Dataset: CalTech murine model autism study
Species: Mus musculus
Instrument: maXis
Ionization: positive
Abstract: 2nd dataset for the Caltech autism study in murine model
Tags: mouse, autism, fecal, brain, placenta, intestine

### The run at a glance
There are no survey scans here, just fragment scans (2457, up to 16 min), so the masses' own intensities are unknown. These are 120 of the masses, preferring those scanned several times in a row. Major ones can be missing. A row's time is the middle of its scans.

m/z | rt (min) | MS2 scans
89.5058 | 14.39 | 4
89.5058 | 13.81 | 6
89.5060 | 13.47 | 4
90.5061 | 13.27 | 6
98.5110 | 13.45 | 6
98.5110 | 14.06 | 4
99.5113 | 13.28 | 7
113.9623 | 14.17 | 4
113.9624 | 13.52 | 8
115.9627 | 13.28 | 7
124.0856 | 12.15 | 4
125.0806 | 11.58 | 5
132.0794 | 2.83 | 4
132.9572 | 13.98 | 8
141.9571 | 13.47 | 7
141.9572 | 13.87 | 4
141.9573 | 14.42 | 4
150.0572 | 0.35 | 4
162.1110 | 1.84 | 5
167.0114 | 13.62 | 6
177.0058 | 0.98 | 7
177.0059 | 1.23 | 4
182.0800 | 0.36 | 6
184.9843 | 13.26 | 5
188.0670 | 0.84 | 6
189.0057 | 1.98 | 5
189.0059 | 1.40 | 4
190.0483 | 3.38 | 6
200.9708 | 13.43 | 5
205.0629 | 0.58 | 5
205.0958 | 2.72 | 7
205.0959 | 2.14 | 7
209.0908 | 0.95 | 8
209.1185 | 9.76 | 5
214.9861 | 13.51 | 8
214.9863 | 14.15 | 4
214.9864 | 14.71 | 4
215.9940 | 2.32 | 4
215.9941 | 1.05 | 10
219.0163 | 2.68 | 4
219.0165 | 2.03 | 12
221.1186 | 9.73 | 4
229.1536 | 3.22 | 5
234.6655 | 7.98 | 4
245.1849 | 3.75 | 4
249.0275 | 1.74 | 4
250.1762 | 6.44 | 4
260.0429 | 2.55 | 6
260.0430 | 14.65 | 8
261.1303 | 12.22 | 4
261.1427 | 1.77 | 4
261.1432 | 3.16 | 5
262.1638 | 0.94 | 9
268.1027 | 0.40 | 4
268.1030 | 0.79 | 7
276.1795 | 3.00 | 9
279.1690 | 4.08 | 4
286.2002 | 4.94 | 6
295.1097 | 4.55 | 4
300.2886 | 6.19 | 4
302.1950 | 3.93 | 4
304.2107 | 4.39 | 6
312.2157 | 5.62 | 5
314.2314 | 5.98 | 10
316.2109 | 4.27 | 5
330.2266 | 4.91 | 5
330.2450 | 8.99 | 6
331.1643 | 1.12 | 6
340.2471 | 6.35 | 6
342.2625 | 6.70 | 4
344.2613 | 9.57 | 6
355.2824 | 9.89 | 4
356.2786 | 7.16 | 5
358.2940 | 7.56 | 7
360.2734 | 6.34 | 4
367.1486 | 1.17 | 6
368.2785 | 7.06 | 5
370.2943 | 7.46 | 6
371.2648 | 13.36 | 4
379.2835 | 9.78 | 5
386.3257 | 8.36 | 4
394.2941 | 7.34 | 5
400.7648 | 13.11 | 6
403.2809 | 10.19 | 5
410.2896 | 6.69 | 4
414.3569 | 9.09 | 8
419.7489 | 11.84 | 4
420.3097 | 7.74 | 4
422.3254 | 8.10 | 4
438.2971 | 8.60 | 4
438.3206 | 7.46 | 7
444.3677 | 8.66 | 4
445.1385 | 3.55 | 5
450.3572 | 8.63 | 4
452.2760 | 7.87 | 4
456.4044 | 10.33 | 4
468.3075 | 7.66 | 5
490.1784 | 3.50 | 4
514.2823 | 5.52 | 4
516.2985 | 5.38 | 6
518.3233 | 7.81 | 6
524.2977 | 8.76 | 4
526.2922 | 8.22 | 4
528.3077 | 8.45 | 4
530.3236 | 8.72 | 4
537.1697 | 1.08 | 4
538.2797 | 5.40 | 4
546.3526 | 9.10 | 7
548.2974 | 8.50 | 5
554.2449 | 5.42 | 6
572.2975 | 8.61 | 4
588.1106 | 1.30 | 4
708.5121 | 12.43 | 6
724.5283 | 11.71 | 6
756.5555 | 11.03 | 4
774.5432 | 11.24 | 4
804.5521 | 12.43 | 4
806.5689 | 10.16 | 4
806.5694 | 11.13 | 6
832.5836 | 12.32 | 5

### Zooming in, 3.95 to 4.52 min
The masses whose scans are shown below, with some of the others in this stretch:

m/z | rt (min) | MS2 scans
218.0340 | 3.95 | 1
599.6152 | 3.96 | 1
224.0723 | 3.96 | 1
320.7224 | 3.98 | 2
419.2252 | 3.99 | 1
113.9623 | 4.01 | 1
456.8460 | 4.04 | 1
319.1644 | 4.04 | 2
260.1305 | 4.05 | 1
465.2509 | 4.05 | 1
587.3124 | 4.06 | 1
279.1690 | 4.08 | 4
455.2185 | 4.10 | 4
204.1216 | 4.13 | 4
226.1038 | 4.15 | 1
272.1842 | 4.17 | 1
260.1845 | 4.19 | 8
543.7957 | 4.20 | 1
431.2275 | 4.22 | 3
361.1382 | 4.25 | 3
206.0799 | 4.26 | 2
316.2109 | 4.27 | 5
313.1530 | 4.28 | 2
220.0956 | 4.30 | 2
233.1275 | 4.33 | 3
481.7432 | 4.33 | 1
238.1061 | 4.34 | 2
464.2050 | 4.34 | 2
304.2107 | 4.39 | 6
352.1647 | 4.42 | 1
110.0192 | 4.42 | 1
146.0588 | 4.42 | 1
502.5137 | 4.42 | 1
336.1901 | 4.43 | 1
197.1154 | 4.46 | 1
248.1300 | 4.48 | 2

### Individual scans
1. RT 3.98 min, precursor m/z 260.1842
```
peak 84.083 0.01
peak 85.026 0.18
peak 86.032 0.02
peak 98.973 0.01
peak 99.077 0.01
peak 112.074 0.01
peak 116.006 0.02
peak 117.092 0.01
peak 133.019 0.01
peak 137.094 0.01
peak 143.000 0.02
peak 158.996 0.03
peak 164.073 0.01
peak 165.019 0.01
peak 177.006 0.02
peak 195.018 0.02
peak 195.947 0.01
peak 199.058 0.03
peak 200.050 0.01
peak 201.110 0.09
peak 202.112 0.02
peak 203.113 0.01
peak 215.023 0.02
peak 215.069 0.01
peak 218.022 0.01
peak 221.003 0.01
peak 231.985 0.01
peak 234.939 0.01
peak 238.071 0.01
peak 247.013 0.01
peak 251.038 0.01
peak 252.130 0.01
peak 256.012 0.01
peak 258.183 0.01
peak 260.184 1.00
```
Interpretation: Ion formula C13H26NO4+; adduct and structure open.

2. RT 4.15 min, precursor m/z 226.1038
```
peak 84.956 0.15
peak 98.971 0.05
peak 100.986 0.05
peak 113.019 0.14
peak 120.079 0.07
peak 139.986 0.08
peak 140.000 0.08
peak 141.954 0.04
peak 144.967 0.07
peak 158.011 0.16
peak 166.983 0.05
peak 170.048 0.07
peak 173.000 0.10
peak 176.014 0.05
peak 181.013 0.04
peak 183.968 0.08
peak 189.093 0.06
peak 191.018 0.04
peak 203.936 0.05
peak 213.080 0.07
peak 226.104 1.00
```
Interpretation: Ion formula C9H17NNaO4+; adduct and structure open. Another ion of the same compound would help confirm this.

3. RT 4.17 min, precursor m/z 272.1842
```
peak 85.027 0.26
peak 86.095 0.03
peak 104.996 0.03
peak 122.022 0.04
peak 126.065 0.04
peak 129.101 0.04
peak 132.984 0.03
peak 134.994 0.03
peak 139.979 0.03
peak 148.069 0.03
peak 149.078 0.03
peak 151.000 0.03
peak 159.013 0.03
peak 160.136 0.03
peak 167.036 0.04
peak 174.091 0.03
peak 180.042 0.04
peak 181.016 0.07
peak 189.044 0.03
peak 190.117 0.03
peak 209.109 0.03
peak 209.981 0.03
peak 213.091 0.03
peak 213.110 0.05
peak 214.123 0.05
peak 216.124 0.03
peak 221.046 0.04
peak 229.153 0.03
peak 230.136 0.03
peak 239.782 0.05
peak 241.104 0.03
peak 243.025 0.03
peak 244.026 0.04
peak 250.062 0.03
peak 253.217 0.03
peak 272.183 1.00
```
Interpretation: Ion formula C14H26NO4+; adduct and structure open. A better scan would help confirm this.

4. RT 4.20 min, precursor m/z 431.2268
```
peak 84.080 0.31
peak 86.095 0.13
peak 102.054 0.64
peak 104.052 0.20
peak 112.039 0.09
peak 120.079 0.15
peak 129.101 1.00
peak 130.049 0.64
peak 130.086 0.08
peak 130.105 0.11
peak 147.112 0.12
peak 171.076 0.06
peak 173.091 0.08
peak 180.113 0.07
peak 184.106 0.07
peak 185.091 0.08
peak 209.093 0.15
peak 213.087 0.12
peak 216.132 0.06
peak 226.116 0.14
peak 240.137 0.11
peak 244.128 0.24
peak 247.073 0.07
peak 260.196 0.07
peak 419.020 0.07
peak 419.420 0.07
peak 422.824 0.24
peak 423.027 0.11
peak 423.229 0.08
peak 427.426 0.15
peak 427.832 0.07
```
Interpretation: Fragments with one fitting formula: 130.086 C6H12NO2+, 130.049 C5H8NO3+, 112.039 C5H6NO2+, 102.054 C4H8NO2+, 86.095 C5H12N+, 84.080 C5H10N+.

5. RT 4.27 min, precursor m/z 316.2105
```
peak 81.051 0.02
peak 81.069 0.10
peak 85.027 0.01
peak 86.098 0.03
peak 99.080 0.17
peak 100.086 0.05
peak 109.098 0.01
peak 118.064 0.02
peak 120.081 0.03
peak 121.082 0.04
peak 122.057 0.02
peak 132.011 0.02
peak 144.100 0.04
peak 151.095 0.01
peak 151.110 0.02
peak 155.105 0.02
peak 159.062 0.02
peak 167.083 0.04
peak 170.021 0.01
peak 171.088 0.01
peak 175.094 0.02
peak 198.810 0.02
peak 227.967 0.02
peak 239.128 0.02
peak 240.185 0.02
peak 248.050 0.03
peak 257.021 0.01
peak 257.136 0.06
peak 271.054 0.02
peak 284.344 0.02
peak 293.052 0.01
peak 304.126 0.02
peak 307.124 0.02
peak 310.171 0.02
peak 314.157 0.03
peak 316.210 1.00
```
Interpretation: Tentative composition C16H30NO5+.
Peak formulas, by exact mass:
  316.210 C16H30NO5+ precursor
  257.136 C13H21O5+
  175.094 C8H15O4+
  167.083 C13H11+
  155.105 C9H15O2+
  151.110 C10H15O+
  151.095 C6H15O4+
  144.100 C7H14NO2+
  120.081 C8H10N+
  118.064 C8H8N+
  99.080 C6H11O+
  85.027 C4H5O2+
  81.069 C6H9+

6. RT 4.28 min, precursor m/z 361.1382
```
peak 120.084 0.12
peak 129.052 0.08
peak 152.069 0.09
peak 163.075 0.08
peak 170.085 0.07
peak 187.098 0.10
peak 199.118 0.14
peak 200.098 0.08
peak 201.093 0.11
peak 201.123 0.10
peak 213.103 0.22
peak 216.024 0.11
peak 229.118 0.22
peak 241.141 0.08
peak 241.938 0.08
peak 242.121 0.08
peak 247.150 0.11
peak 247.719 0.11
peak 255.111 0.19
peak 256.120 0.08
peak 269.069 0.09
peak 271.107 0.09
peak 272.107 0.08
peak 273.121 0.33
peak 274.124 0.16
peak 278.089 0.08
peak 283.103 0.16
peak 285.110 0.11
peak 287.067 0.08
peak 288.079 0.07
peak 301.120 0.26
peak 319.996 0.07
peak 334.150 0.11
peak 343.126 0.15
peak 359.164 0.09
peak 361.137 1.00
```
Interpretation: Ion formula C18H21N2O6+; adduct and structure open. A better scan would help confirm this.

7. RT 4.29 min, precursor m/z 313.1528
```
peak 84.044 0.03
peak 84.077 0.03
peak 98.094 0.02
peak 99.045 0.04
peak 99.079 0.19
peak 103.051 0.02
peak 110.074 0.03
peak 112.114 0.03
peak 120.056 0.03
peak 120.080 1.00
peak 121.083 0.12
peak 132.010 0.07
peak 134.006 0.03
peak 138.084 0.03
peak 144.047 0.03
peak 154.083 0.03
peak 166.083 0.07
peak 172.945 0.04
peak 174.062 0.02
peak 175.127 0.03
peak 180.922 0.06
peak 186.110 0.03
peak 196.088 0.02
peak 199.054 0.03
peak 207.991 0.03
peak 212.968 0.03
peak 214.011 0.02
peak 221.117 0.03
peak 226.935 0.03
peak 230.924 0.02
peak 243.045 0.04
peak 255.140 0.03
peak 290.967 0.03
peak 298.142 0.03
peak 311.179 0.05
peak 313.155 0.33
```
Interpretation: Tentatively Phe-Phe, NC(Cc1ccccc1)C(=O)NC(Cc1ccccc1)C(=O)O or a related isomer (C18H20N2O3, [M+H]+). Class: Carboxylic acids and derivatives.
Peak formulas, by exact mass:
  313.155 C18H21N2O3+ precursor
  120.080 C8H10N+
  99.079 C6H11O+

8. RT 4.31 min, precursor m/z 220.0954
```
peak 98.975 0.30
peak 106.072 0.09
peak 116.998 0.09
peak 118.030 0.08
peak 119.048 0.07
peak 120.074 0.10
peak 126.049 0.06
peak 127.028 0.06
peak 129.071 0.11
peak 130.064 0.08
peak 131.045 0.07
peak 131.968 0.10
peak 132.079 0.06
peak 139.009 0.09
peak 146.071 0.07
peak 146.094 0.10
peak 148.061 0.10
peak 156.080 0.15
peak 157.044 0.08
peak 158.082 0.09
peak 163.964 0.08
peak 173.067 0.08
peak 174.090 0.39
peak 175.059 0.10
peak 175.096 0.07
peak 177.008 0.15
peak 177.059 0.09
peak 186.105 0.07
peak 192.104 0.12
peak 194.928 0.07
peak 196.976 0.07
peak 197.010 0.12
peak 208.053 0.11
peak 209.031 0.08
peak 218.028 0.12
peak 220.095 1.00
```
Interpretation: Tentative composition C12H14NO3+.

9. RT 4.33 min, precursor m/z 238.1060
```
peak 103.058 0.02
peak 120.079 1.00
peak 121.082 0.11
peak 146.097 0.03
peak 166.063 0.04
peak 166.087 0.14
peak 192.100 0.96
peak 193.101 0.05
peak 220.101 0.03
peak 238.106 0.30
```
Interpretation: [M+H]+ of C12H15NO4; best candidate, uncertain: N-lactoyl-phenylalanine, CC(O)C(=O)NC(Cc1ccccc1)C(=O)O.
Candidates for C12H15NO4 [M+H]+, with the chance of each:
  N-lactoyl-phenylalanine, CC(O)C(=O)NC(Cc1ccccc1)C(=O)O: 0.61
  3-hydroxypropionyl phenylalanine, O=C(CCO)NC(Cc1ccccc1)C(=O)O: 0.07
  none of these: 0.32
Peak formulas, by exact mass:
  238.106 C12H16NO4+ precursor
  192.100 C11H14NO2+
  120.079 C8H10N+

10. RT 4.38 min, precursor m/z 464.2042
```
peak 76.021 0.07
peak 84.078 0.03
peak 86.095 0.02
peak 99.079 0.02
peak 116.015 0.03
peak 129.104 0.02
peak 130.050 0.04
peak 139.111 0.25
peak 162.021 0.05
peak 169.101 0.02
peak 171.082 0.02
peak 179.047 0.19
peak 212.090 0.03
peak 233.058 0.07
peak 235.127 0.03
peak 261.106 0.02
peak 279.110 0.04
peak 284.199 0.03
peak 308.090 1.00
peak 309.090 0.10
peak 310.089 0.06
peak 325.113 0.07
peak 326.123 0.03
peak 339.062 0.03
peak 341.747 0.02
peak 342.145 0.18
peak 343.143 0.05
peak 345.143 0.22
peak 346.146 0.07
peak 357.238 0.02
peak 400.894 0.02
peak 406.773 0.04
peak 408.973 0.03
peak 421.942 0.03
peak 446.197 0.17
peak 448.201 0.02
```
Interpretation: Likely 4-hydroxynonenal glutathione, CCCCCC(O)C(CC=O)SCC(NC(=O)CCC(N)C(=O)O)C(=O)NCC(=O)O or a close isomer (C19H33N3O8S, [M+H]+).
Peak formulas, by exact mass:
  342.145 C15H24N3O4S+
  308.090 C10H18N3O6S+
  162.021 C5H8NO3S+
  139.111 C9H15O+
  130.050 C5H8NO3+
  76.021 C2H6NS+

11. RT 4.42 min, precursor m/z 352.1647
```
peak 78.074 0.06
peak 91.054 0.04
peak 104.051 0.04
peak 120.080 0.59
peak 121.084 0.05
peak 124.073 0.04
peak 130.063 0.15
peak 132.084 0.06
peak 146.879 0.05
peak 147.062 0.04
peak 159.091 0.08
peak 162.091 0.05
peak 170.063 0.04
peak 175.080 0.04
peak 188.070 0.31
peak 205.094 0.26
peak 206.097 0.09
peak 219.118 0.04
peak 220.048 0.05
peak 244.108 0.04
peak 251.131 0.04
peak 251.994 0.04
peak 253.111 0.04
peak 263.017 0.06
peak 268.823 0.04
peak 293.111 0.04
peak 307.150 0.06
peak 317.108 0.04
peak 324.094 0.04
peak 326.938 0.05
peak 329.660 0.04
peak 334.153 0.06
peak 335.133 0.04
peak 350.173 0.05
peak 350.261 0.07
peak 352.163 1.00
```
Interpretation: Tentatively H-phe-trp-oh, NC(Cc1ccccc1)C(=O)NC(Cc1c[nH]c2ccccc12)C(=O)O or a related isomer (C20H21N3O3, [M+H]+). Class: Carboxylic acids and derivatives.
Candidates for C20H21N3O3 [M+H]+, with the chance of each:
  H-phe-trp-oh, NC(Cc1ccccc1)C(=O)NC(Cc1c[nH]c2ccccc12)C(=O)O: 0.43
  NC(Cc1ccccc1)C(=O)NC(Cc1cc2ccccc2[nH]1)C(=O)O: 0.03
  none of these: 0.54
Peak formulas, by exact mass:
  352.163 C20H22N3O3+ precursor
  334.153 C20H20N3O2+
  205.094 C11H13N2O2+
  188.070 C11H10NO2+
  162.091 C10H12NO+
  159.091 C10H11N2+
  130.063 C9H8N+
  120.080 C8H10N+
  91.054 C7H7+

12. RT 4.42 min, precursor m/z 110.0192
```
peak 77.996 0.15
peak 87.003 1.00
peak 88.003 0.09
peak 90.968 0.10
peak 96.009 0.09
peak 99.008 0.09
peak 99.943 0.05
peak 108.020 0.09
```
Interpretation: Reads as inorganic or metal-containing ion.

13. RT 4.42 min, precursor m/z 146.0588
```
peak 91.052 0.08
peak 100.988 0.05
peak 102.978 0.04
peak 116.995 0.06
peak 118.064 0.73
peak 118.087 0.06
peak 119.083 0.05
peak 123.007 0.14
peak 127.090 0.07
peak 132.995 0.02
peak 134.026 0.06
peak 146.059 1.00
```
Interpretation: Tentative composition C9H8NO+.
Peak formulas, by exact mass:
  146.059 C9H8NO+ precursor
  118.064 C8H8N+

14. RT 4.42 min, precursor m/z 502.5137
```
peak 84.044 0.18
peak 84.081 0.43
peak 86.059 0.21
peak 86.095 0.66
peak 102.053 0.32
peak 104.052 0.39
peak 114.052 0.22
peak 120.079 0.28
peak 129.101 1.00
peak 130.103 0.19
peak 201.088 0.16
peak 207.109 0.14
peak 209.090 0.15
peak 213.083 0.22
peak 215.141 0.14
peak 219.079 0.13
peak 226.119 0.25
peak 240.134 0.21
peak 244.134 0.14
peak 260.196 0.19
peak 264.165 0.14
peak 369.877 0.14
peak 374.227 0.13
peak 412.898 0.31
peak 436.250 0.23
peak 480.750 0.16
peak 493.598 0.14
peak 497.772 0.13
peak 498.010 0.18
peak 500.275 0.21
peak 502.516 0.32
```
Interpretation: Fragments with one fitting formula: 102.053 C4H8NO2+, 86.095 C5H12N+, 86.059 C4H8NO+, 84.081 C5H10N+, 84.044 C4H6NO+.

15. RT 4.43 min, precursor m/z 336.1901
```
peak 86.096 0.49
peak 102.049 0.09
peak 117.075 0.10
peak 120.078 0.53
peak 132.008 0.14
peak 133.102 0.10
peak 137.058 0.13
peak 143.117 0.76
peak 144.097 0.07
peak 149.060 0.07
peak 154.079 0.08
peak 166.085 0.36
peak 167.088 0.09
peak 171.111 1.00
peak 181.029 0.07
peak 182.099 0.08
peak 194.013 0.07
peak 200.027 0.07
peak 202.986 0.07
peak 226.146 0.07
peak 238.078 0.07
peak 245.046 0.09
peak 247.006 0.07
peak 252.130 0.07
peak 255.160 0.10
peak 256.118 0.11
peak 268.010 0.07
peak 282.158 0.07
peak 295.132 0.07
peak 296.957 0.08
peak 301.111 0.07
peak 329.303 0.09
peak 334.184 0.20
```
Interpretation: Tentative composition C17H26N3O4+.
Candidates for C17H25N3O4 [M+H]+, with the chance of each:
  Gly-Leu-Phe, CC(C)CC(NC(=O)CN)C(=O)NC(Cc1ccccc1)C(=O)O: 0.31
  Leu-Gly-Phe, CC(C)CC(N)C(=O)NCC(=O)NC(Cc1ccccc1)C(=O)O: 0.09
  Gly-Ile-Phe, CCC(C)C(NC(=O)CN)C(=O)NC(Cc1ccccc1)C(=O)O: 0.06
  Ile-Gly-Phe, CCC(C)C(N)C(=O)NCC(=O)NC(Cc1ccccc1)C(=O)O: 0.04
  none of these: 0.50
Peak formulas, by exact mass:
  282.158 C17H20N3O+
  252.130 C12H18N3O3+
  171.111 C8H15N2O2+
  166.085 C9H12NO2+
  143.117 C7H15N2O+
  137.058 C8H9O2+
  86.096 C5H12N+

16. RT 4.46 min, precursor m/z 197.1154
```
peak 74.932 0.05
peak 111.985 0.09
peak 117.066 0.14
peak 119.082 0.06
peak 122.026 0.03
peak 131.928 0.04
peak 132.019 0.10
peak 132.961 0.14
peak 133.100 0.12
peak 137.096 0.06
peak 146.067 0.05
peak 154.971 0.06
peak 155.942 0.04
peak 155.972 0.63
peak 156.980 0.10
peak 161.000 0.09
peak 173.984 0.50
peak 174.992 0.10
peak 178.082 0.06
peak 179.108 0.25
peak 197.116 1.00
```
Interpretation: Ion formula C11H17O3+; adduct and structure open. Much of the strong signal is not assigned to this ion.

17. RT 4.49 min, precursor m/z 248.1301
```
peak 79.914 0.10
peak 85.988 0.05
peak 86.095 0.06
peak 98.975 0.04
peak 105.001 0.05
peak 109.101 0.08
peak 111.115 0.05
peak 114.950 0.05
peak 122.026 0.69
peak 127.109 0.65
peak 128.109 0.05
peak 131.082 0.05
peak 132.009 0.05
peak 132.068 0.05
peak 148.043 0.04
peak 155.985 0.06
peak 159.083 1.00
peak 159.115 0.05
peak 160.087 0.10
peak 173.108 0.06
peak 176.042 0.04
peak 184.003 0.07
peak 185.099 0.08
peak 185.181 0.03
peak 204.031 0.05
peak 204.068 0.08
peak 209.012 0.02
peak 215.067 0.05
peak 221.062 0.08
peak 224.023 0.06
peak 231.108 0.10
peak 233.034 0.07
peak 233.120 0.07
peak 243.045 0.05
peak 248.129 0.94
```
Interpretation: C11H22NO3S+; most likely C11H21NO3S as [M+H]+. No structure assigned. A better scan would help confirm this.
Peak formulas, by exact mass:
  248.129 C11H22NO3S+ precursor
  204.068 C8H14NO3S+
  185.099 C10H17OS+
  159.083 C8H15OS+
  122.026 C3H8NO2S+
  111.115 C8H15+
  109.101 C8H13+
  105.001 C3H5O2S+
  86.095 C5H12N+
  85.988 C2NO3+

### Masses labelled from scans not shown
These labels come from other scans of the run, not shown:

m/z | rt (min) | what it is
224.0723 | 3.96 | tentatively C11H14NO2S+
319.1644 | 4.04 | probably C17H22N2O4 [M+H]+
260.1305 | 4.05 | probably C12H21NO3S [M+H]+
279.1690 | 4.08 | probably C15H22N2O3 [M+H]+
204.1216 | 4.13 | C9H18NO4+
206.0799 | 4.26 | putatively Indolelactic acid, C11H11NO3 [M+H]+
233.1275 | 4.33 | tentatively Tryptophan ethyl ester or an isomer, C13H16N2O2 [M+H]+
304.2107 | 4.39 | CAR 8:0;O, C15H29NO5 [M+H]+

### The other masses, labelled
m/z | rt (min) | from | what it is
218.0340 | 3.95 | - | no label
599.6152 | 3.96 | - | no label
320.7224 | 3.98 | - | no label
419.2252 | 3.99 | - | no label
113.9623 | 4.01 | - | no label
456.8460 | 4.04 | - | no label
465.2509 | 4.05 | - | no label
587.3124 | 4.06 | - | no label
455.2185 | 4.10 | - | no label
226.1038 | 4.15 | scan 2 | probably C9H17NNaO4+
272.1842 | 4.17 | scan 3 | probably C14H26NO4+
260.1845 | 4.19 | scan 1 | probably C13H26NO4+
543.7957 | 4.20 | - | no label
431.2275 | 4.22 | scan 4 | no label
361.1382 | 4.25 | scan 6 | probably C18H21N2O6+
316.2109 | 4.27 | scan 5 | tentatively C16H30NO5+
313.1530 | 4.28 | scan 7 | tentatively Phe-Phe or an isomer, C18H20N2O3 [M+H]+
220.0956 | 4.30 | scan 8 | tentatively C12H14NO3+
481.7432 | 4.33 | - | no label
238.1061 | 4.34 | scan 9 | tentatively N-lactoyl-phenylalanine, C12H15NO4 [M+H]+
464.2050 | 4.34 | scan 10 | likely 4-hydroxynonenal glutathione or an isomer, C19H33N3O8S [M+H]+
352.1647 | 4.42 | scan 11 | tentatively H-phe-trp-oh or an isomer, C20H21N3O3 [M+H]+
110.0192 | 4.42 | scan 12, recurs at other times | probably an inorganic or metal-containing ion (perhaps background, or a peak's tail)
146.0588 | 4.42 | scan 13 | tentatively C9H8NO+
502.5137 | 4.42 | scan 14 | no label
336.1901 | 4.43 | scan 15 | tentatively C17H26N3O4+
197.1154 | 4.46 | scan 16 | probably C11H17O3+ (the spectrum may be mixed)
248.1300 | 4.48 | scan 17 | probably C11H21NO3S [M+H]+